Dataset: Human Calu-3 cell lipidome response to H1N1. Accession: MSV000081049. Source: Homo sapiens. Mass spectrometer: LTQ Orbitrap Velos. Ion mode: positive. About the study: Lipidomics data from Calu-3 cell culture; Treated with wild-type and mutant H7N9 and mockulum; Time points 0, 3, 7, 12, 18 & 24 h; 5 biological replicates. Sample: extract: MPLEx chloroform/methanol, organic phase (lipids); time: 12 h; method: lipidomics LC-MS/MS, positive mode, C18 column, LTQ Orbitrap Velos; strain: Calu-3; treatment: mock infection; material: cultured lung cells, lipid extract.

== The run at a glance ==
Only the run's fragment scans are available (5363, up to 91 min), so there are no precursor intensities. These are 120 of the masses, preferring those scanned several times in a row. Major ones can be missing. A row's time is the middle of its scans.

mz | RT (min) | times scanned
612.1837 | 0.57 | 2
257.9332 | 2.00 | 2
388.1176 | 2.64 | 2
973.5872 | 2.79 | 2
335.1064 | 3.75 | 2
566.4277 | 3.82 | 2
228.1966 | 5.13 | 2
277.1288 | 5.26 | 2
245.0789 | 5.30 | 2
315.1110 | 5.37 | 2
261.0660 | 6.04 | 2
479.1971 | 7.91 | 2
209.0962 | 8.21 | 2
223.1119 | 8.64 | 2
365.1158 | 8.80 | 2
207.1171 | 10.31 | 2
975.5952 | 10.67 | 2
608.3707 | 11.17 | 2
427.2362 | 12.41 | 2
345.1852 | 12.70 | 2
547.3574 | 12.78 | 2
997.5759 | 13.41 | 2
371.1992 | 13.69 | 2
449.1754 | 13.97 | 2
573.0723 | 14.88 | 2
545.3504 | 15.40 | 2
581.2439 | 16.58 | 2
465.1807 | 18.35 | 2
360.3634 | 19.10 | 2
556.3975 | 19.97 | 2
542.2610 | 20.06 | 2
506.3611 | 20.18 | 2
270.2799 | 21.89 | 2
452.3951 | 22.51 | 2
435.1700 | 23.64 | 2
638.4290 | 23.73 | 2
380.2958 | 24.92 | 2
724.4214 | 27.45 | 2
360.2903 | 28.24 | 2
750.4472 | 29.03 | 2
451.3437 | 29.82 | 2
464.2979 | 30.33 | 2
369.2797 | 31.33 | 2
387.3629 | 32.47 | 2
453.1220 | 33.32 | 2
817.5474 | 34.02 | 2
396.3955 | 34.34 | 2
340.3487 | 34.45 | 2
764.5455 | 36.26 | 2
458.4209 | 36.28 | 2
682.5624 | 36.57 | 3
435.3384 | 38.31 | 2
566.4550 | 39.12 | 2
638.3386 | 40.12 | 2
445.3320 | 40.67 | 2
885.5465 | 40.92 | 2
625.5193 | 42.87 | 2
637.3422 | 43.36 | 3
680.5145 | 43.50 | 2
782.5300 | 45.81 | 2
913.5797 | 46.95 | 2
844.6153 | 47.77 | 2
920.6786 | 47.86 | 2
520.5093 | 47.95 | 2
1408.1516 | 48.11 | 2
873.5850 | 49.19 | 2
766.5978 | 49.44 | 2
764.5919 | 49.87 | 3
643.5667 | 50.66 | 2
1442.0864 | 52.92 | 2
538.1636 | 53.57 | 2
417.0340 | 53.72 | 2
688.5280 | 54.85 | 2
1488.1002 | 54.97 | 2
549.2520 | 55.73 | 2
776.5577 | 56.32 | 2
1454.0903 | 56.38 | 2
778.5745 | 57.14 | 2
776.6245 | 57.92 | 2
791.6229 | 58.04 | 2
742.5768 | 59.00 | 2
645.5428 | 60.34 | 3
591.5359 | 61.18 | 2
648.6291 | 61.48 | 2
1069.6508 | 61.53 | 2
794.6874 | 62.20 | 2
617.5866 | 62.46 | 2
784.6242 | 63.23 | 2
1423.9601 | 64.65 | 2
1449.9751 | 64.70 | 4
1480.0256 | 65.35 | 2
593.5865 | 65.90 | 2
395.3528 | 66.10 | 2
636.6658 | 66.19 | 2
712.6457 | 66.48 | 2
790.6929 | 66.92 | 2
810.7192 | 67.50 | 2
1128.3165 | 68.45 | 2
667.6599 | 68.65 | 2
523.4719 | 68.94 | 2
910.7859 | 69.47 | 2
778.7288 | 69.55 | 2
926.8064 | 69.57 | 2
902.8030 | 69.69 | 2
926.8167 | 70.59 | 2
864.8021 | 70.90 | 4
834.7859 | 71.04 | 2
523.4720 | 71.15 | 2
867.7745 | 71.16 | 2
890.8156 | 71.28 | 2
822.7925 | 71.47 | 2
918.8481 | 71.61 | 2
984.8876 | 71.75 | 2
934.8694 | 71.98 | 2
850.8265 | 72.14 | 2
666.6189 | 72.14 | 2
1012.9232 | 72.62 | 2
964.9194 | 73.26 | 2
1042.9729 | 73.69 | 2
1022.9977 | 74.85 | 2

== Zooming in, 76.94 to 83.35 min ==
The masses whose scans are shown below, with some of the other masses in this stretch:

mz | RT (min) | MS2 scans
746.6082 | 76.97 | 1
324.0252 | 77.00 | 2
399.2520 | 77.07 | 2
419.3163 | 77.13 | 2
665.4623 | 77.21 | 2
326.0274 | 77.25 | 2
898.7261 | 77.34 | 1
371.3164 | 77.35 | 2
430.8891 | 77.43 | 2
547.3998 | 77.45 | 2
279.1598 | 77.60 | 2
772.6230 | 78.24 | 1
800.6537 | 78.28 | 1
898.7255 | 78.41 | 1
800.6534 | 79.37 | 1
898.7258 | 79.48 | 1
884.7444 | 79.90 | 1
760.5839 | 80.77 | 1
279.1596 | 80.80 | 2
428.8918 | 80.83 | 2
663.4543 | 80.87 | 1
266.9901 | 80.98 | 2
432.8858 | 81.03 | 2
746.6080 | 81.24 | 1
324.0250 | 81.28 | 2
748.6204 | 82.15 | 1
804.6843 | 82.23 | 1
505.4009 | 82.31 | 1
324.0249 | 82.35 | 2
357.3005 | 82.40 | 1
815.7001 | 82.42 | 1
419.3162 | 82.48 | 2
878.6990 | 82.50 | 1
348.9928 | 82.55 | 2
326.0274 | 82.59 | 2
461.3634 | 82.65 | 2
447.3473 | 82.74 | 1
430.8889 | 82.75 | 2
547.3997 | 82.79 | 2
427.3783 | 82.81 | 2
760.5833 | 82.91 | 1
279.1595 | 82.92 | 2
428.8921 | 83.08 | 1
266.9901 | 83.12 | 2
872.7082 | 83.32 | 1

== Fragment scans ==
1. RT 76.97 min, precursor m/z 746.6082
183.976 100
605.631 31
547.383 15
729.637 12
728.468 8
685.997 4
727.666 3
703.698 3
Tentative composition C42H85NO7P+. A better scan would help confirm this. Estimated probability 0.71.

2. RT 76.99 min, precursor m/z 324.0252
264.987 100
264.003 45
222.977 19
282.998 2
Candidate ion formulas, none certain: C8H16KNO8P+, score 0.11. Mass differences fit C2H4O2 to 264.003.

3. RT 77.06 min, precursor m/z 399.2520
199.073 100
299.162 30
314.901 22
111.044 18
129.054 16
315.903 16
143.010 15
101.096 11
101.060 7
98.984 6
Likely Tri(butoxyethyl)phosphate, CCCCOCCOP(=O)(OCCOCCCC)OCCOCCCC or a close isomer (C18H39O7P, [M+H]+). Estimated probability 0.87. Likely class: Organic phosphoric acids and derivatives.
Candidates for C18H39O7P [M+H]+, with the chance of each: Tri(butoxyethyl)phosphate, CCCCOCCOP(=O)(OCCOCCCC)OCCOCCCC 0.44; not listed 0.56
Fragment ions: 98.984 = H4O4P+; 101.060 = C5H9O2+; 101.096 = C6H13O+; 111.044 = C6H7O2+; 129.054 = C6H9O3+; 143.010 = C2H8O5P+; 199.073 = C6H16O5P+; 299.162 = C12H28O6P+

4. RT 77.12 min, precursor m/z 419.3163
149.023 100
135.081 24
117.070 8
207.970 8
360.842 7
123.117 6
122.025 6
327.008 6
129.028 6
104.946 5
Likely formula C26H42O4 ([M+H]+, ion C26H43O4+). Estimated probability 0.85. Likely class: Benzene and substituted derivatives.
Fragment ions: 117.070 = C9H9+; 123.117 = C9H15+; 135.081 = C9H11O+; 149.023 = C8H5O3+

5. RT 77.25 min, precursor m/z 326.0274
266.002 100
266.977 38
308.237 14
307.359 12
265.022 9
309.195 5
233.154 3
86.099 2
Reads as inorganic or metal-containing ion. A better scan would help confirm this. Estimated probability 0.78.

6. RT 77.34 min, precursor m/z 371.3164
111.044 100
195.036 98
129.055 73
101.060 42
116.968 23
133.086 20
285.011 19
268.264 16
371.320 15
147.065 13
Tentatively Di(2-ethylhexyl) adipate, CCCCC(CC)COC(=O)CCCCC(=O)OCC(CC)CCCC or a related isomer (C22H42O4, [M+H]+). Estimated probability 0.69. Likely class: Fatty Acyls.
Candidates for C22H42O4 [M+H]+, with the chance of each: Di(2-ethylhexyl) adipate, CCCCC(CC)COC(=O)CCCCC(=O)OCC(CC)CCCC 0.38; Dioctyl adipate, CCCCCCCCOC(=O)CCCCC(=O)OCCCCCCCC 0.05; not listed 0.57
Fragment ions: 101.060 = C5H9O2+; 111.044 = C6H7O2+; 129.055 = C6H9O3+; 147.065 = C6H11O4+

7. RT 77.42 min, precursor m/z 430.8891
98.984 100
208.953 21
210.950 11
Reads as inorganic or metal-containing ion. Estimated probability 0.80.

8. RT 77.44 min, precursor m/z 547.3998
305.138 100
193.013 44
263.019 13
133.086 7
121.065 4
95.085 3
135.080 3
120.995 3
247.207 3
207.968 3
Likely formula C33H54O6 ([M+H]+, ion C33H55O6+). Estimated probability 0.96. Likely class: Benzene and substituted derivatives.
Candidates for C33H54O6 [M+H]+, with the chance of each: Tris(2-ethylhexyl)trimellitate, CCCCC(CC)COC(=O)c1ccc(C(=O)OCC(CC)CCCC)c(C(=O)OCC(CC)CCCC)c1 0.25; trioctyl benzene-1,2,4-tricarboxylate, CCCCCCCCOC(=O)c1ccc(C(=O)OCCCCCCCC)c(C(=O)OCCCCCCCC)c1 0.19; tris(6-methylheptyl) benzene-1,2,4-tricarboxylate, CC(C)CCCCCOC(=O)c1ccc(C(=O)OCCCCCC(C)C)c(C(=O)OCCCCCC(C)C)c1 0.05; not listed 0.51
Fragment ions: 193.013 = C9H5O5+; 305.138 = C17H21O5+

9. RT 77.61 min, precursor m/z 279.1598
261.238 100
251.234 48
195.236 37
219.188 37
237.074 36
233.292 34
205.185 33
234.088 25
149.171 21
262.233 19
Ion formula C16H23O4+; adduct and structure open. A better scan would help confirm this. Much of the strong signal is not assigned to this ion.

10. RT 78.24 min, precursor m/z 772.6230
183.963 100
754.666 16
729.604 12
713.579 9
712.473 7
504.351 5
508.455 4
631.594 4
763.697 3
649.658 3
Tentative composition C44H87NO7P+.

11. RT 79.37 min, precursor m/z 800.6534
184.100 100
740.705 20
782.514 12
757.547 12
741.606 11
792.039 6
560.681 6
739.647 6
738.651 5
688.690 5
Tentatively the lipid PC 38:0 (C46H92NO8P, [M+H-H2O]+). Estimated probability 0.56.
Fragment ions: 738.651 = C45H89NO4P+ loss of CH2O3

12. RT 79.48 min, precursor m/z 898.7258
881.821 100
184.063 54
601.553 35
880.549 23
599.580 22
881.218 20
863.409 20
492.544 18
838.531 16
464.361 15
Tentative composition C52H101NO8P+. A better scan would help confirm this.

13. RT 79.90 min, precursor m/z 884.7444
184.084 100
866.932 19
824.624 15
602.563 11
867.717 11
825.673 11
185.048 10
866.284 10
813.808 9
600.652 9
Mass differences fit NH3 to 867.717, C3H9N to 825.673.

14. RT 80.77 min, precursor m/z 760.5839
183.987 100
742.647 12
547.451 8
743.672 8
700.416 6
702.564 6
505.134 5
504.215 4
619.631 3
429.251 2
Tentative composition C42H83NO8P+.

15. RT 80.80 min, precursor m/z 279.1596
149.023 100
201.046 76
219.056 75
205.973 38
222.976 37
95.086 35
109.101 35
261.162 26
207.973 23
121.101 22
Ion formula C16H23O4+; adduct and structure open. A better scan would help confirm this.

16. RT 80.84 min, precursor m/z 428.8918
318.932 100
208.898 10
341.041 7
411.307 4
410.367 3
Ion formula C9H16Cl6O4P+; adduct and structure open. A better scan would help confirm this. Much of the strong signal is not assigned to this ion.

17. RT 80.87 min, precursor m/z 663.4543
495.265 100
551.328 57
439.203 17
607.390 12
[M+H]+ of C42H63O4P, probably Tris(2,4-di-tert-butylphenyl)phosphate, CC(C)(C)c1ccc(OP(=O)(Oc2ccc(C(C)(C)C)cc2C(C)(C)C)Oc2ccc(C(C)(C)C)cc2C(C)(C)C)c(C(C)(C)C)c1. Estimated probability 0.80. Likely class: Organic phosphoric acids and derivatives.
Candidates for C42H63O4P [M+H]+, with the chance of each: Tris(2,4-di-tert-butylphenyl)phosphate, CC(C)(C)c1ccc(OP(=O)(Oc2ccc(C(C)(C)C)cc2C(C)(C)C)Oc2ccc(C(C)(C)C)cc2C(C)(C)C)c(C(C)(C)C)c1 0.80; tris(3,5-ditert-butylphenyl) phosphate, CC(C)(C)c1cc(OP(=O)(Oc2cc(C(C)(C)C)cc(C(C)(C)C)c2)Oc2cc(C(C)(C)C)cc(C(C)(C)C)c2)cc(C(C)(C)C)c1 0.04; not listed 0.16
Fragment ions: 439.203 = C26H32O4P+; 495.265 = C30H40O4P+; 551.328 = C34H48O4P+; 607.390 = C38H56O4P+ loss of C4H8

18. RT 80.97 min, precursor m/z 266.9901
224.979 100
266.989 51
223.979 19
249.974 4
Reads as inorganic or metal-containing ion. Estimated probability 0.80.

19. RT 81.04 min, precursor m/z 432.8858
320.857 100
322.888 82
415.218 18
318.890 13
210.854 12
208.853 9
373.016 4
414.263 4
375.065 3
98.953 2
Reads as inorganic or metal-containing ion. Estimated probability 0.80.

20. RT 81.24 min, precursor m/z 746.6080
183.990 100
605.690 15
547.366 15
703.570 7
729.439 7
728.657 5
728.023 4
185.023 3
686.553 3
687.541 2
Tentative composition C42H85NO7P+. A better scan would help confirm this. Much of the strong signal is not assigned to this ion.

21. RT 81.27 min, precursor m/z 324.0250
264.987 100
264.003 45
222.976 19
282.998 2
Candidate ion formulas, none certain: C8H16KNO8P+, score 0.32. Mass differences fit C2H4O2 to 264.003.

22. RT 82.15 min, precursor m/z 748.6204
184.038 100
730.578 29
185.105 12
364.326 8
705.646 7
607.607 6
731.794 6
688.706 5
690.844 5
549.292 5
Candidate ion formulas, none certain: C42H87NO7P+, score 0.11.

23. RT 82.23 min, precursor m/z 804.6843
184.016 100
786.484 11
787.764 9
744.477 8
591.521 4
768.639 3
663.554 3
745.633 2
Tentative composition C46H95NO7P+. A better scan would help confirm this. Estimated probability 0.72.
Fragment ions: 184.016 = C7H7NO3P+

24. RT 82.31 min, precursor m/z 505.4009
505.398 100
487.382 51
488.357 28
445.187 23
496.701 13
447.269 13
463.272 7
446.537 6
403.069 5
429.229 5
Tentative composition C30H53N2O4+. A better scan would help confirm this.

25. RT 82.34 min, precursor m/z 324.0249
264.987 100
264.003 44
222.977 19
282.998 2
Reads as inorganic or metal-containing ion. A better scan would help confirm this. Estimated probability 0.78.

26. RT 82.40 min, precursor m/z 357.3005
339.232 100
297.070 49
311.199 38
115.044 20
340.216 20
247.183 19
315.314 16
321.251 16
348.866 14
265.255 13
Tentative composition C21H41O4+.

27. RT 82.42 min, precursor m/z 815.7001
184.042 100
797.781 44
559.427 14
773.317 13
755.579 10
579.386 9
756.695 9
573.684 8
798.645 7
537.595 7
Tentative composition C47H96N2O6P+. A better scan would help confirm this.

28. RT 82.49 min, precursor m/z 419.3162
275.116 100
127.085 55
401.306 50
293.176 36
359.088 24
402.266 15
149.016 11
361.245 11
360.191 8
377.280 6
Tentative composition C26H43O4+. Much of the strong signal is not assigned to this ion.

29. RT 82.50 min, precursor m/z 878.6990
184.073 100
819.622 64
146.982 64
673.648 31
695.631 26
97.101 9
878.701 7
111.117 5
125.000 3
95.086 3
Mass differences fit C3H9N to 819.622. Fragments with one fitting formula: 97.101 C7H13+.

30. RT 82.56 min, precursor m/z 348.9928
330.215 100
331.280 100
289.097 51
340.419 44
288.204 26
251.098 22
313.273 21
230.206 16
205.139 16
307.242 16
Reads as inorganic or metal-containing ion. A better scan would help confirm this. Estimated probability 0.78.

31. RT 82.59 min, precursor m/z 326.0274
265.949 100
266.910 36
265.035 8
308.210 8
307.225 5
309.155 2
Reads as inorganic or metal-containing ion. A better scan would help confirm this. Estimated probability 0.78.

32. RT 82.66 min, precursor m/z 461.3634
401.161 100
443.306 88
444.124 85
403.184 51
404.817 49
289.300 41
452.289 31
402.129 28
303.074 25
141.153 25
Tentative composition C29H49O4+. A better scan would help confirm this.

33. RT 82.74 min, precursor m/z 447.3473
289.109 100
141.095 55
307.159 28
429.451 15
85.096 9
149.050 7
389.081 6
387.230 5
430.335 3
Tentative composition C28H47O4+. A better scan would help confirm this. Much of the strong signal is not assigned to this ion.

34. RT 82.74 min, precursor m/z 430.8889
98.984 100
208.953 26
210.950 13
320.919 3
Reads as inorganic or metal-containing ion. Estimated probability 0.80.

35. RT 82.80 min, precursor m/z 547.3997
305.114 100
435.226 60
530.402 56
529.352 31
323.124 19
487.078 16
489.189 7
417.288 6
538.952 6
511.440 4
Ion formula C33H55O6+; adduct and structure open. A better scan would help confirm this. Much of the strong signal is not assigned to this ion.

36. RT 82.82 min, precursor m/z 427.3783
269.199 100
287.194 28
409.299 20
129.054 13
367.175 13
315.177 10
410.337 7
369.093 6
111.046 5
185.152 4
Ion formula C26H51O4+; adduct and structure open. A better scan would help confirm this. Much of the strong signal is not assigned to this ion.

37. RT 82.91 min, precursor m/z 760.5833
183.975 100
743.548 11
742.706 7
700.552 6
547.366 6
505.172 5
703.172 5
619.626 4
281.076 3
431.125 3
Tentative composition C42H83NO8P+. A better scan would help confirm this.

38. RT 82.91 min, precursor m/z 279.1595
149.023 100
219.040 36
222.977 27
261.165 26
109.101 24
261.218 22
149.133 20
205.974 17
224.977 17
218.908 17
Ion formula C16H23O4+; adduct and structure open.

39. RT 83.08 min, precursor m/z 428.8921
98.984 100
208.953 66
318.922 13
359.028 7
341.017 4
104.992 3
Ion formula C9H16Cl6O4P+; adduct and structure open.

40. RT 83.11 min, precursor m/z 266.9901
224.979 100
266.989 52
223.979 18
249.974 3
Reads as inorganic or metal-containing ion. Estimated probability 0.80.

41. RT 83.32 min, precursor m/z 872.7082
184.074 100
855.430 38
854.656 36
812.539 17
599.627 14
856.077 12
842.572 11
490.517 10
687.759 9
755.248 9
Fragments are those of a phosphatidylcholine. Mass fits PC 42:1, C50H98NO8P, as [M+H]+.
Fragment ions: 184.074 = C5H15NO4P+

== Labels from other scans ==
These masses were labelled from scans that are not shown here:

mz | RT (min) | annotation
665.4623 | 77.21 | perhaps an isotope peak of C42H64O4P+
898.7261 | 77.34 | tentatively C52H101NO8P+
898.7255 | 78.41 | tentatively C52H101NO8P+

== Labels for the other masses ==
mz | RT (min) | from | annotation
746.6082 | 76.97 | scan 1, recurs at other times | tentatively C42H85NO7P+ (perhaps background, or a peak's tail)
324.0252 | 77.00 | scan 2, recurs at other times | unlabelled (perhaps background, or a peak's tail)
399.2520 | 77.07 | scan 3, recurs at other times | likely Tri(butoxyethyl)phosphate or an isomer, C18H39O7P [M+H]+, usually a lab contaminant (perhaps background, or a peak's tail)
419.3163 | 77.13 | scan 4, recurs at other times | probably C26H42O4 [M+H]+ (perhaps background, or a peak's tail)
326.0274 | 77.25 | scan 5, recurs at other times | probably an inorganic or metal-containing ion (perhaps background, or a peak's tail)
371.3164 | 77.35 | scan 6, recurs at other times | tentatively Di(2-ethylhexyl) adipate or an isomer, C22H42O4 [M+H]+, usually a lab contaminant (perhaps background, or a peak's tail)
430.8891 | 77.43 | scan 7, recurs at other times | probably an inorganic or metal-containing ion (perhaps background, or a peak's tail)
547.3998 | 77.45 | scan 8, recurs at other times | probably C33H54O6 [M+H]+ (perhaps background, or a peak's tail)
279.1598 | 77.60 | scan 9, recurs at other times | probably C16H23O4+ (the spectrum may be mixed) (perhaps background, or a peak's tail)
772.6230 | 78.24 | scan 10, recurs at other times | tentatively C44H87NO7P+ (perhaps background, or a peak's tail)
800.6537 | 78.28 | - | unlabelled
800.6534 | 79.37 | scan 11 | tentatively PC 38:0, C46H92NO8P [M+H-H2O]+
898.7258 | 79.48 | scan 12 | tentatively C52H101NO8P+
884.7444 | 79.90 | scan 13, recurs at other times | unlabelled (perhaps background, or a peak's tail)
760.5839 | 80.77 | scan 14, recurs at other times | tentatively C42H83NO8P+ (perhaps background, or a peak's tail)
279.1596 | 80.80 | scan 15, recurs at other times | probably C16H23O4+ (perhaps background, or a peak's tail)
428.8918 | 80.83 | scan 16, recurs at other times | probably C9H16Cl6O4P+ (the spectrum may be mixed) (perhaps background, or a peak's tail)
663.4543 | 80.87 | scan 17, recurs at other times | likely Tris(2,4-di-tert-butylphenyl)phosphate, C42H63O4P [M+H]+, usually a lab contaminant (perhaps background, or a peak's tail)
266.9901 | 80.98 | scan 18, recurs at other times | probably an inorganic or metal-containing ion (perhaps background, or a peak's tail)
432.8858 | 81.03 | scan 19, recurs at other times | probably an inorganic or metal-containing ion (perhaps background, or a peak's tail)
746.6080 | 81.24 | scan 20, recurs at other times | tentatively C42H85NO7P+ (the spectrum may be mixed) (perhaps background, or a peak's tail)
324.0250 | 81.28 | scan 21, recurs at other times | unlabelled (perhaps background, or a peak's tail)
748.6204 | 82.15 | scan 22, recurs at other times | unlabelled (perhaps background, or a peak's tail)
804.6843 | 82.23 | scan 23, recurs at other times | tentatively C46H95NO7P+ (perhaps background, or a peak's tail)
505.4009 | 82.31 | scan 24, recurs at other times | tentatively C30H53N2O4+ (perhaps background, or a peak's tail)
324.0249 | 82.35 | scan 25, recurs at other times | probably an inorganic or metal-containing ion (perhaps background, or a peak's tail)
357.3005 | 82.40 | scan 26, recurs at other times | tentatively C21H41O4+ (perhaps background, or a peak's tail)
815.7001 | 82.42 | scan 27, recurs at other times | tentatively C47H96N2O6P+ (perhaps background, or a peak's tail)
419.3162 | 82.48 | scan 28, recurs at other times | tentatively C26H43O4+ (the spectrum may be mixed) (perhaps background, or a peak's tail)
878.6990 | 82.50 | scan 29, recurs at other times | unlabelled (perhaps background, or a peak's tail)
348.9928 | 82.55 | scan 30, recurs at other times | probably an inorganic or metal-containing ion (perhaps background, or a peak's tail)
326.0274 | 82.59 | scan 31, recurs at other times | probably an inorganic or metal-containing ion (perhaps background, or a peak's tail)
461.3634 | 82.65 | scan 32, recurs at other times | tentatively C29H49O4+ (perhaps background, or a peak's tail)
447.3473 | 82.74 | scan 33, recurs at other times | tentatively C28H47O4+ (the spectrum may be mixed) (perhaps background, or a peak's tail)
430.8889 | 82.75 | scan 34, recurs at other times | probably an inorganic or metal-containing ion (perhaps background, or a peak's tail)
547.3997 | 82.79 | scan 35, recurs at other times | probably C33H55O6+ (the spectrum may be mixed) (perhaps background, or a peak's tail)
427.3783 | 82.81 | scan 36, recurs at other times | probably C26H51O4+ (the spectrum may be mixed) (perhaps background, or a peak's tail)
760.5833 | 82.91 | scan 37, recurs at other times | tentatively C42H83NO8P+ (perhaps background, or a peak's tail)
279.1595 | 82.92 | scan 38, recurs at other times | probably C16H23O4+ (perhaps background, or a peak's tail)
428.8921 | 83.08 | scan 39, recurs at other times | probably C9H16Cl6O4P+ (perhaps background, or a peak's tail)
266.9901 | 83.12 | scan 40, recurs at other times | probably an inorganic or metal-containing ion (perhaps background, or a peak's tail)
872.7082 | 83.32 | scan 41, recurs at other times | PC 42:1, C50H98NO8P [M+H]+ (perhaps background, or a peak's tail)